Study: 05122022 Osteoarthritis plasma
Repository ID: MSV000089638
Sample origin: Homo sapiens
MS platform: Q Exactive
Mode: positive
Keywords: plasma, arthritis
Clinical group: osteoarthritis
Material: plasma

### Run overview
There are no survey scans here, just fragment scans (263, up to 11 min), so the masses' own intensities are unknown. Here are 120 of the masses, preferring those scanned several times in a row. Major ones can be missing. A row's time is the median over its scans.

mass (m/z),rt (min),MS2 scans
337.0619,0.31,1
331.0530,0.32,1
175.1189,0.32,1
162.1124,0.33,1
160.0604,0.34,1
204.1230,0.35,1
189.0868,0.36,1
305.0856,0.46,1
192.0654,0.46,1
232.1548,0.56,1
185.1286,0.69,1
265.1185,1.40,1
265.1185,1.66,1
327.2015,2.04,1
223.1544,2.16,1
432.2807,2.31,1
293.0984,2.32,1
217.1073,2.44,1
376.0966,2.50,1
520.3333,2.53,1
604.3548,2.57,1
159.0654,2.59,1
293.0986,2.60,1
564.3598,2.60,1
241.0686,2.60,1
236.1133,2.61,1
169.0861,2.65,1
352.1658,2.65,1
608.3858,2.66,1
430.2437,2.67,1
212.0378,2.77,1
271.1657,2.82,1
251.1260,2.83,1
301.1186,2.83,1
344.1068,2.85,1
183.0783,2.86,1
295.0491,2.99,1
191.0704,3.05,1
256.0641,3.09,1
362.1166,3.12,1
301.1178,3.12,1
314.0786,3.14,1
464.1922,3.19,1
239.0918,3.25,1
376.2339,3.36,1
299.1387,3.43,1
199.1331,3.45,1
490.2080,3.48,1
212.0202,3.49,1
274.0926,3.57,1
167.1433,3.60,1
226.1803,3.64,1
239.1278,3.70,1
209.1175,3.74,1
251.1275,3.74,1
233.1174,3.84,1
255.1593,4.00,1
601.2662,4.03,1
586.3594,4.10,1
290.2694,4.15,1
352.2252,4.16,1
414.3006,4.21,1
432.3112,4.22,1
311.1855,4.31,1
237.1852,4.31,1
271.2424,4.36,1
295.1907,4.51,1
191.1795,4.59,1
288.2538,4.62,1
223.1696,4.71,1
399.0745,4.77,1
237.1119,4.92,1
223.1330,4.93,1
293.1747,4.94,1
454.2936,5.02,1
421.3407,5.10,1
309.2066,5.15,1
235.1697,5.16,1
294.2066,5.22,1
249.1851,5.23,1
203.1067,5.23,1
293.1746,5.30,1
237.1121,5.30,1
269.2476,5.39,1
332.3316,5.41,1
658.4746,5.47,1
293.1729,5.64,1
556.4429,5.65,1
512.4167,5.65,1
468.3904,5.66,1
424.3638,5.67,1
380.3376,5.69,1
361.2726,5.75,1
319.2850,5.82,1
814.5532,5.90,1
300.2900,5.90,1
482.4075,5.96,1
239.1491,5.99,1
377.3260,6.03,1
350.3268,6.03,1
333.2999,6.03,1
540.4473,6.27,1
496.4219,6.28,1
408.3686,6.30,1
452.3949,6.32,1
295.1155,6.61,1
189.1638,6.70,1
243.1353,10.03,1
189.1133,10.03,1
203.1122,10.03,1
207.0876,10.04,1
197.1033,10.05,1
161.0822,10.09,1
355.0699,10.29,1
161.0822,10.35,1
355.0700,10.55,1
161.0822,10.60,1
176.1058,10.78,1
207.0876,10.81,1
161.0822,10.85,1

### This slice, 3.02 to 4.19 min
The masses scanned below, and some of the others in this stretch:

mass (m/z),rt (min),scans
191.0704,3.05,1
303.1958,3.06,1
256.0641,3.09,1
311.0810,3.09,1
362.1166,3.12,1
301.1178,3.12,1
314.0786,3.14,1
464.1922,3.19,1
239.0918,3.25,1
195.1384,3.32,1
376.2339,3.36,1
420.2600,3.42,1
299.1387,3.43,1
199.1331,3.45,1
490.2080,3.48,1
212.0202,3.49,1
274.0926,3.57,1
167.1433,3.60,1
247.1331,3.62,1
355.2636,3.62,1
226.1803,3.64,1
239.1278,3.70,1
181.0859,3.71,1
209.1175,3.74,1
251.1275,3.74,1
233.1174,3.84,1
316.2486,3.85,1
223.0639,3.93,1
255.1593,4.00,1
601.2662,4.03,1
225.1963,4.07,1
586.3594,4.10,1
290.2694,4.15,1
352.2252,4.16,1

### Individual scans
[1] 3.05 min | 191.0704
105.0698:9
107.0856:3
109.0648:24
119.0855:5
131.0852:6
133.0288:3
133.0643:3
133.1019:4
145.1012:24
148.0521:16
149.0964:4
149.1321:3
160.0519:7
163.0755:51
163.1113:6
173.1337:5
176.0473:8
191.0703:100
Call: Best structure, with high confidence: 3,4-Dimethoxycinnamic acid, COc1ccc(C=CC(=O)O)cc1OC (C11H12O4, [M+H-H2O]+).
Peak formulas, by exact mass:
- 191.0703: C11H11O3+ (precursor)
- 176.0473: C10H8O3+•
- 163.0755: C10H11O2+ (CO lost)
- 160.0519: C10H8O2+•
- 148.0521: C9H8O2+•
- 133.0643: C9H9O+ (C2H2O2 lost)
- 133.0288: C8H5O2+ (C3H6O lost)
- 119.0855: C9H11+ (C2O3 lost)
- 109.0648: C7H9O+ (C4H2O2 lost)
- 107.0856: C8H11+ (C3O3 lost)
- 105.0698: C8H9+ (C3H2O3 lost)
Ranked candidates for C11H12O4 [M+H-H2O]+:
- 3,4-Dimethoxycinnamic acid, COc1ccc(C=CC(=O)O)cc1OC (0.91)
- none of these (0.09)

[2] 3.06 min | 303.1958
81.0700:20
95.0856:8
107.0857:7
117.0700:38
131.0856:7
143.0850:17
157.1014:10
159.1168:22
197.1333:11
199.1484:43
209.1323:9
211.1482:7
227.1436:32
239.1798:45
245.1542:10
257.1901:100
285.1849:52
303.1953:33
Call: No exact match. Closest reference: parthenolide, C=C1C(=O)OC2C1CCC(C)=CCCC1(C)OC21 ([M+H]+ 249.1485), shifted by +54.0470 (+C4H6). Ion C19H27O3+, neutral C19H26O3. The formula is firmer than the structure.
Peak formulas, by exact mass:
- 303.1953: C19H27O3+ (precursor)
- 285.1849: C19H25O2+ (H2O lost)
- 257.1901: C18H25O+ (CH2O2 lost)
- 245.1542: C16H21O2+ (C3H6O lost)
- 239.1798: C18H23+ (CH2O2 + H2O lost)
- 227.1436: C16H19O+ (C3H8O2 lost)
- 211.1482: C16H19+ (C3H8O3 lost)
- 199.1484: C15H19+
- 197.1333: C15H17+
- 159.1168: C12H15+
- 157.1014: C12H13+
- 143.0850: C11H11+
- 131.0856: C10H11+
- 117.0700: C9H9+
- 107.0857: C8H11+
- 95.0856: C7H11+
- 81.0700: C6H9+

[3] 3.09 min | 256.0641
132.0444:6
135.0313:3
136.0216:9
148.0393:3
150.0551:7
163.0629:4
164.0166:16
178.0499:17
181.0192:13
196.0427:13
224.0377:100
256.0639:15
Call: Ion C11H14NO4S+, likely [M+H]+ of C11H13NO4S; structure open.
Peak formulas, by exact mass:
- 256.0639: C11H14NO4S+ (precursor)
- 224.0377: C10H10NO3S+ (CH4O lost)
- 196.0427: C9H10NO2S+ (C2H4O2 lost)
- 181.0192: C8H7NO2S+•
- 178.0499: C9H8NO3+ (C2H6OS lost)
- 164.0166: C8H6NOS+ (C3H8O3 lost)
- 150.0551: C8H8NO2+
- 136.0216: C7H6NS+
- 132.0444: C8H6NO+

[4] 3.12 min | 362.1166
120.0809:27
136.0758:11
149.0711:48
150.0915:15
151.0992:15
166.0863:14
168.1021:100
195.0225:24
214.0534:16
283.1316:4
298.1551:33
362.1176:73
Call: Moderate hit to Omeprazole sulfone, COc1ccc2[nH]c(S(=O)(=O)Cc3ncc(C)c(OC)c3C)nc2c1; C17H19N3O4S as [M+H]+. The formula is firmer than the structure.
Peak formulas, by exact mass:
- 362.1176: C17H20N3O4S+ (precursor)
- 298.1551: C17H20N3O2+ (O2S lost)
- 214.0534: C9H12NO3S+
- 168.1021: C9H14NO2+
- 166.0863: C9H12NO2+
- 151.0992: C9H13NO+•
- 150.0915: C9H12NO+
- 149.0711: C8H9N2O+
- 136.0758: C8H10NO+
- 120.0809: C8H10N+

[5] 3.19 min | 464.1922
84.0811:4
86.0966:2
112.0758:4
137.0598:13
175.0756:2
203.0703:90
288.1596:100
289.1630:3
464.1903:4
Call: The ion is C23H30NO9+.
Peak formulas, by exact mass:
- 464.1903: C23H30NO9+ (precursor)
- 288.1596: C17H22NO3+
- 203.0703: C12H11O3+
- 137.0598: C8H9O2+
- 112.0758: C6H10NO+

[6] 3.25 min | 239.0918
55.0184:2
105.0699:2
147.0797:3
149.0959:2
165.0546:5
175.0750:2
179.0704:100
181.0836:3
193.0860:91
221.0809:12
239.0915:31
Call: Ion C12H15O5+, likely [M+H]+ of C12H14O5; structure open.
Peak formulas, by exact mass:
- 239.0915: C12H15O5+ (precursor)
- 221.0809: C12H13O4+ (H2O lost)
- 193.0860: C11H13O3+ (CH2O2 lost)
- 179.0704: C10H11O3+ (C2H4O2 lost)
- 165.0546: C9H9O3+ (C3H6O2 lost)
Ranked candidates for C12H14O5 [M+H]+:
- 3-carboxy-4-methyl-5-propylene-2-furanpropanoic acid, CC=Cc1oc(CCC(=O)O)c(C(=O)O)c1C (0.36)
- 3,4-dimethyl-5-carboxyethyl-2-furanacrylic acid, Cc1c(C=CC(=O)O)oc(CCC(=O)O)c1C (0.05)
- none of these (0.59)

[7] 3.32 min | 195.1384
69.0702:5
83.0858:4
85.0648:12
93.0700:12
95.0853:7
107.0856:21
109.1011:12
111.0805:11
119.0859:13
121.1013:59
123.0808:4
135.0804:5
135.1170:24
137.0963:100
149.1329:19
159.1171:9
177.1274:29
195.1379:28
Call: The ion is C12H19O2+.
Peak formulas, by exact mass:
- 195.1379: C12H19O2+ (precursor)
- 177.1274: C12H17O+ (H2O lost)
- 159.1171: C12H15+ (2 H2O lost)
- 149.1329: C11H17+ (CH2O2 lost)
- 137.0963: C9H13O+ (C3H6O lost)
- 135.1170: C10H15+ (C2H4O2 lost)
- 135.0804: C9H11O+ (C3H8O lost)
- 121.1013: C9H13+ (C3H6O2 lost)
- 119.0859: C9H11+ (C3H8O2 lost)
- 111.0805: C7H11O+ (C5H8O lost)
- 109.1011: C8H13+ (C4H6O2 lost)
- 107.0856: C8H11+ (C4H8O2 lost)
- 95.0853: C7H11+
- 93.0700: C7H9+
- 85.0648: C5H9O+
- 83.0858: C6H11+
- 69.0702: C5H9+

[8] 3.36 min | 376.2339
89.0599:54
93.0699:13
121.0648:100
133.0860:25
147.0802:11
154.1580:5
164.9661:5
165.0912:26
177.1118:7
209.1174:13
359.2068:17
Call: Likely OCCOCCOCCOCCOCCOCCOc1ccccc1 (C18H30O7, [M+NH4]+).
Peak formulas, by exact mass:
- 359.2068: C18H31O7+ (NH3 lost)
- 177.1118: C8H17O4+ from *CCOCCOCCOCCO
- 165.0912: C10H13O2+ from *CCOCCOc1ccccc1
- 147.0802: C10H11O+
- 133.0860: C6H13O3+ from *CCOCCOCCO
- 121.0648: C8H9O+ from *CCOc1ccccc1
- 93.0699: C7H9+
- 89.0599: C4H9O2+ from *CCOCCO
Ranked candidates for C18H30O7 [M+NH4]+:
- OCCOCCOCCOCCOCCOCCOc1ccccc1 (0.78)
- none of these (0.22)

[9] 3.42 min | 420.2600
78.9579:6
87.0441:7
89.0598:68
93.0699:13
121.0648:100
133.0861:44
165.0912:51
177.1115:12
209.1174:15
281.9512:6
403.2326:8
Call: Likely OCCOCCOCCOCCOCCOCCOCCOc1ccccc1 (C20H34O8, [M+NH4]+).
Peak formulas, by exact mass:
- 403.2326: C20H35O8+ (NH3 lost)
- 209.1174: C12H17O3+ from *CCOCCOCCOc1ccccc1
- 177.1115: C8H17O4+ from *CCOCCOCCOCCO
- 165.0912: C10H13O2+ from *CCOCCOc1ccccc1
- 133.0861: C6H13O3+ from *CCOCCOCCO
- 121.0648: C8H9O+ from *CCOc1ccccc1
- 93.0699: C7H9+
- 89.0598: C4H9O2+ from *CCOCCO
- 87.0441: C4H7O2+
Ranked candidates for C20H34O8 [M+NH4]+:
- OCCOCCOCCOCCOCCOCCOCCOc1ccccc1 (0.78)
- none of these (0.22)

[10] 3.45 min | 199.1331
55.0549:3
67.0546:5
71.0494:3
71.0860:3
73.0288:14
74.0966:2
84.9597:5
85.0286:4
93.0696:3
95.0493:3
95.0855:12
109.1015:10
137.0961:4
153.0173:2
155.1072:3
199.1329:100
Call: The ion is C11H19O3+.
Peak formulas, by exact mass:
- 199.1329: C11H19O3+ (precursor)
- 155.1072: C9H15O2+ (C2H4O lost)
- 137.0961: C9H13O+ (C2H6O2 lost)
- 109.1015: C8H13+ (C3H6O3 lost)
- 95.0855: C7H11+
- 95.0493: C6H7O+
- 93.0696: C7H9+
- 85.0286: C4H5O2+
- 73.0288: C3H5O2+
- 71.0860: C5H11+
- 71.0494: C4H7O+
- 67.0546: C5H7+
- 55.0549: C4H7+

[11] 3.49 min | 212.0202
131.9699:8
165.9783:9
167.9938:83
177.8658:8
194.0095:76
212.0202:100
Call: Likely 2-(1,3-benzothiazol-2-ylsulfanyl)ethanol, OCCSc1nc2ccccc2s1 (C9H9NOS2, [M+H]+).
Peak formulas, by exact mass:
- 212.0202: C9H10NOS2+ (precursor)
- 194.0095: C9H8NS2+ (H2O lost)
- 167.9938: C7H6NS2+ (C2H4O lost)
- 165.9783: C7H4NS2+ (C2H6O lost)
Ranked candidates for C9H9NOS2 [M+H]+:
- 2-(1,3-benzothiazol-2-ylsulfanyl)ethanol, OCCSc1nc2ccccc2s1 (0.79)
- none of these (0.21)

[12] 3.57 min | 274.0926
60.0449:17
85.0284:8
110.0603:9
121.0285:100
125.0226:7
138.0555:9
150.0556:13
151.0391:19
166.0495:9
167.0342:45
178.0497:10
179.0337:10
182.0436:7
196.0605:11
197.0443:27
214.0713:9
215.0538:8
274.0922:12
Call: The ion is C11H16NO7+.
Peak formulas, by exact mass:
- 274.0922: C11H16NO7+ (precursor)
- 214.0713: C9H12NO5+ (C2H4O2 lost)
- 197.0443: C9H9O5+ (C2H7NO2 lost)
- 196.0605: C9H10NO4+ (C2H6O3 lost)
- 179.0337: C9H7O4+
- 178.0497: C9H8NO3+
- 167.0342: C8H7O4+
- 166.0495: C8H8NO3+
- 151.0391: C8H7O3+
- 150.0556: C8H8NO2+
- 138.0555: C7H8NO2+
- 125.0226: C6H5O3+
- 121.0285: C7H5O2+
- 110.0603: C6H8NO+
- 85.0284: C4H5O2+
- 60.0449: C2H6NO+

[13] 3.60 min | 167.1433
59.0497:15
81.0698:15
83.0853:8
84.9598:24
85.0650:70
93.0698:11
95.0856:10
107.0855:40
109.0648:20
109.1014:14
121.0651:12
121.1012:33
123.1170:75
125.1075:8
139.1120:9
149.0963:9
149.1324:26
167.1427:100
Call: The ion is C11H19O+.
Peak formulas, by exact mass:
- 167.1427: C11H19O+ (precursor)
- 149.1324: C11H17+ (H2O lost)
- 139.1120: C9H15O+ (C2H4 lost)
- 123.1170: C9H15+ (C2H4O lost)
- 121.1012: C9H13+ (C2H6O lost)
- 109.1014: C8H13+ (C3H6O lost)
- 109.0648: C7H9O+ (C4H10 lost)
- 107.0855: C8H11+ (C3H8O lost)
- 95.0856: C7H11+ (C4H8O lost)
- 93.0698: C7H9+ (C4H10O lost)
- 85.0650: C5H9O+ (C6H10 lost)
- 83.0853: C6H11+ (C5H8O lost)
- 81.0698: C6H9+ (C5H10O lost)
- 59.0497: C3H7O+

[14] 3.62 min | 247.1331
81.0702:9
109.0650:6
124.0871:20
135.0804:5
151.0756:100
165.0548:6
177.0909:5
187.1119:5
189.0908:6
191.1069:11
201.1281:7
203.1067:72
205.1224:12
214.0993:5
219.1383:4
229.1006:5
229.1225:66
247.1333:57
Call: The ion is C15H19O3+. Likely class: Benzopyrans.
Peak formulas, by exact mass:
- 247.1333: C15H19O3+ (precursor)
- 229.1225: C15H17O2+ (H2O lost)
- 219.1383: C14H19O2+ (CO lost)
- 205.1224: C13H17O2+ (C2H2O lost)
- 203.1067: C13H15O2+ (C2H4O lost)
- 201.1281: C14H17O+ (CH2O2 lost)
- 191.1069: C12H15O2+ (C3H4O lost)
- 189.0908: C12H13O2+ (C3H6O lost)
- 187.1119: C13H15O+ (C2H4O2 lost)
- 177.0909: C11H13O2+ (C4H6O lost)
- 165.0548: C9H9O3+ (C6H10 lost)
- 151.0756: C9H11O2+ (C6H8O lost)
- 135.0804: C9H11O+
- 109.0650: C7H9O+
- 81.0702: C6H9+

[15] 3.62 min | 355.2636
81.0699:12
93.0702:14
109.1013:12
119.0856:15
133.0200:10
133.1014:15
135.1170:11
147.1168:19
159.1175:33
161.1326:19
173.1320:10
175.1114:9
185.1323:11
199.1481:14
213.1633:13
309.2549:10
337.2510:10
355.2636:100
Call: The ion is C24H35O2+.
Peak formulas, by exact mass:
- 355.2636: C24H35O2+ (precursor)
- 213.1633: C16H21+
- 199.1481: C15H19+
- 185.1323: C14H17+
- 175.1114: C12H15O+
- 173.1320: C13H17+
- 161.1326: C12H17+
- 159.1175: C12H15+
- 147.1168: C11H15+
- 135.1170: C10H15+
- 133.1014: C10H13+
- 119.0856: C9H11+
- 109.1013: C8H13+
- 93.0702: C7H9+
- 81.0699: C6H9+

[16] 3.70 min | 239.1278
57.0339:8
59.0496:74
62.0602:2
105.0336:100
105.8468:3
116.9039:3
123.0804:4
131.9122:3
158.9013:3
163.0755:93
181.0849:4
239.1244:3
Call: Ion C13H19O4+, likely [M+H]+ of C13H18O4; structure open.
Peak formulas, by exact mass:
- 163.0755: C10H11O2+ (C3H8O2 lost)
- 123.0804: C8H11O+
- 105.0336: C7H5O+
- 59.0496: C3H7O+
- 57.0339: C3H5O+
Ranked candidates for C13H18O4 [M+H]+:
- 2-[2-(2-methoxyethoxy)ethoxy]-1-phenylethanone, COCCOCCOCC(=O)c1ccccc1 (0.14)
- 1-(2-hydroxypropoxy)propan-2-yl benzoate, CC(O)COCC(C)OC(=O)c1ccccc1 (0.09)
- none of these (0.77)

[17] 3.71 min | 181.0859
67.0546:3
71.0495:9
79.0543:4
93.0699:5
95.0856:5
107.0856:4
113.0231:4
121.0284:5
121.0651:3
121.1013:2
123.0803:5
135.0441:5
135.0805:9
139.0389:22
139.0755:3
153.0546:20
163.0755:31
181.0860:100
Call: Ion C10H13O3+, likely [M+H]+ of C10H12O3; structure open.
Peak formulas, by exact mass:
- 181.0860: C10H13O3+ (precursor)
- 163.0755: C10H11O2+ (H2O lost)
- 153.0546: C8H9O3+ (C2H4 lost)
- 139.0755: C8H11O2+ (C2H2O lost)
- 139.0389: C7H7O3+ (C3H6 lost)
- 135.0805: C9H11O+ (CH2O2 lost)
- 135.0441: C8H7O2+ (C2H6O lost)
- 123.0803: C8H11O+ (C2H2O2 lost)
- 121.0651: C8H9O+ (C2H4O2 lost)
- 121.0284: C7H5O2+ (C3H8O lost)
- 113.0231: C5H5O3+ (C5H8 lost)
- 107.0856: C8H11+ (C2H2O3 lost)
- 95.0856: C7H11+ (C3H2O3 lost)
- 93.0699: C7H9+ (C3H4O3 lost)
- 79.0543: C6H7+
- 71.0495: C4H7O+
- 67.0546: C5H7+
Ranked candidates for C10H12O3 [M+H]+:
- 1-(2,4-Dihydroxyphenyl)-1-butanone, CCCC(=O)c1ccc(O)cc1O (0.07)
- 4-hydroxy-6-[(E)-pent-1-enyl]pyran-2-one, CCCC=Cc1cc(O)cc(=O)o1 (0.05)
- none of these (0.88)

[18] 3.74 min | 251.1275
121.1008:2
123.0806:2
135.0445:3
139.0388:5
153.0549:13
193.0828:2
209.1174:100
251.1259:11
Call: The ion is C14H19O4+.
Peak formulas, by exact mass:
- 251.1259: C14H19O4+ (precursor)
- 209.1174: C12H17O3+ (C2H2O lost)
- 153.0549: C8H9O3+ (C6H10O lost)
- 139.0388: C7H7O3+
Ranked candidates:
- CCCCCc1oc(CCC(=O)O)c(C(=O)O)c1C as [M+H-H2O]+ (0.12)
- (7-methoxy-2,2-dimethyl-3,4-dihydrochromen-6-yl) acetate, COc1cc2c(cc1OC(C)=O)CCC(C)(C)O2 as [M+H]+ (0.10)
- none of these (0.78)

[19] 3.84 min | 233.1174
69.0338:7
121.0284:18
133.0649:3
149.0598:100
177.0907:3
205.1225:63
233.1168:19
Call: The ion is C14H17O3+. Likely class: Organooxygen compounds.
Peak formulas, by exact mass:
- 233.1168: C14H17O3+ (precursor)
- 205.1225: C13H17O2+ (CO lost)
- 149.0598: C9H9O2+ (C5H8O lost)
- 121.0284: C7H5O2+
- 69.0338: C4H5O+

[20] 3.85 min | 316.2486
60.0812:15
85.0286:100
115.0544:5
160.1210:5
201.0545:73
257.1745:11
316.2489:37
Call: Level 3: CAR 10:0 | C17H33NO4 | [M+H]+.
Peak formulas, by exact mass:
- 316.2489: C17H34NO4+ (precursor)
- 257.1745: C14H25O4+ (C3H9N lost)
- 115.0544: C9H7+
- 85.0286: C4H5O2+
- 60.0812: C3H10N+

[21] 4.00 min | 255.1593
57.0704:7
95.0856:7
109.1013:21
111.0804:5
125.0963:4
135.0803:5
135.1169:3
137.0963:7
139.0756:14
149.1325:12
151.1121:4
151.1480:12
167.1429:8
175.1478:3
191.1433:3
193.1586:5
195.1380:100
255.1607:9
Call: Ion C14H23O4+, likely [M+H]+ of C14H22O4; structure open.
Peak formulas, by exact mass:
- 255.1607: C14H23O4+ (precursor)
- 195.1380: C12H19O2+ (C2H4O2 lost)
- 193.1586: C13H21O+ (CH2O3 lost)
- 167.1429: C11H19O+ (C3H4O3 lost)
- 151.1480: C11H19+
- 151.1121: C10H15O+
- 149.1325: C11H17+
- 139.0756: C8H11O2+
- 137.0963: C9H13O+
- 135.0803: C9H11O+
- 125.0963: C8H13O+
- 111.0804: C7H11O+
- 109.1013: C8H13+
- 95.0856: C7H11+
- 57.0704: C4H9+

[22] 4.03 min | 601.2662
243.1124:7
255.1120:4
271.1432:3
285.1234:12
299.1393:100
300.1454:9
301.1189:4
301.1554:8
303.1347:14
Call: The ion is C33H37N4O7+.
Peak formulas, by exact mass:
- 303.1347: C16H19N2O4+
- 301.1554: C17H21N2O3+
- 301.1189: C16H17N2O4+
- 299.1393: C17H19N2O3+
- 285.1234: C16H17N2O3+
- 243.1124: C14H15N2O2+

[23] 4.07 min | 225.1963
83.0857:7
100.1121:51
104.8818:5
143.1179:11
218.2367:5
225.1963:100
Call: Best structure, with high confidence: Dicyclohexylurea, O=C(NC1CCCCC1)NC1CCCCC1 (C13H24N2O, [M+H]+). Likely class: Organic carbonic acids and derivatives.
Peak formulas, by exact mass:
- 225.1963: C13H25N2O+ (precursor)
- 143.1179: C7H15N2O+ from *NC(=O)NC1CCCCC1
- 100.1121: C6H14N+ from *NC1CCCCC1
- 83.0857: C6H11+ from *C1CCCCC1
Ranked candidates for C13H24N2O [M+H]+:
- Dicyclohexylurea, O=C(NC1CCCCC1)NC1CCCCC1 (0.97)
- none of these (0.03)

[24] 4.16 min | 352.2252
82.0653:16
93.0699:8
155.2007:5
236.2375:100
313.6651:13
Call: The ion is C16H35NO5P+. Some main peaks are unassigned, so the spectrum may be mixed.

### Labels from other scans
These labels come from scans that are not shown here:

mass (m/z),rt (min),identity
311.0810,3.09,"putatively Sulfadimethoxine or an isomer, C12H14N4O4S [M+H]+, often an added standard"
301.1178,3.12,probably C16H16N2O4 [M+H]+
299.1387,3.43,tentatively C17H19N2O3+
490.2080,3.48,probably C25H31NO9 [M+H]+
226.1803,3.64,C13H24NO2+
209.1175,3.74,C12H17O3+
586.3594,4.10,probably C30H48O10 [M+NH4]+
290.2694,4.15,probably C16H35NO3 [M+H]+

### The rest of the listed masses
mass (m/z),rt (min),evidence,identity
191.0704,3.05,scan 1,"3,4-Dimethoxycinnamic acid, C11H12O4 [M+H-H2O]+"
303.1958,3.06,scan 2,probably C19H26O3 [M+H]+
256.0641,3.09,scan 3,probably C11H13NO4S [M+H]+
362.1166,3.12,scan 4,"tentatively Omeprazole sulfone or an isomer, C17H19N3O4S [M+H]+"
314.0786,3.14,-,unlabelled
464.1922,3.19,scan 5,C23H30NO9+
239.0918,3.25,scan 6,probably C12H14O5 [M+H]+
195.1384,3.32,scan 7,C12H19O2+
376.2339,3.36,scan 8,"likely OCCOCCOCCOCCOCCOCCOc1ccccc1, C18H30O7 [M+NH4]+, usually a lab contaminant"
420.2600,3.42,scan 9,"likely OCCOCCOCCOCCOCCOCCOCCOc1ccccc1, C20H34O8 [M+NH4]+, usually a lab contaminant"
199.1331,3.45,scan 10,C11H19O3+
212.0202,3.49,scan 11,"likely 2-(1,3-benzothiazol-2-ylsulfanyl)ethanol, C9H9NOS2 [M+H]+, usually a lab contaminant"
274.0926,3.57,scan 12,C11H16NO7+
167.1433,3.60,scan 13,C11H19O+
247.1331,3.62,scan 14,C15H19O3+
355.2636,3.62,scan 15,C24H35O2+
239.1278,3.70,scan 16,probably C13H18O4 [M+H]+
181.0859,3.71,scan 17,probably C10H12O3 [M+H]+
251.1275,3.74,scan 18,C14H19O4+
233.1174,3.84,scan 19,C14H17O3+
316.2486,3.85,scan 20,"CAR 10:0, C17H33NO4 [M+H]+"
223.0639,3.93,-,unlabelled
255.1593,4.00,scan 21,probably C14H22O4 [M+H]+
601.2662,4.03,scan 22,C33H37N4O7+
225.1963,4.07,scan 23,"Dicyclohexylurea, C13H24N2O [M+H]+, usually a lab contaminant"
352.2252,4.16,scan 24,probably C16H35NO5P+ (the spectrum may be mixed)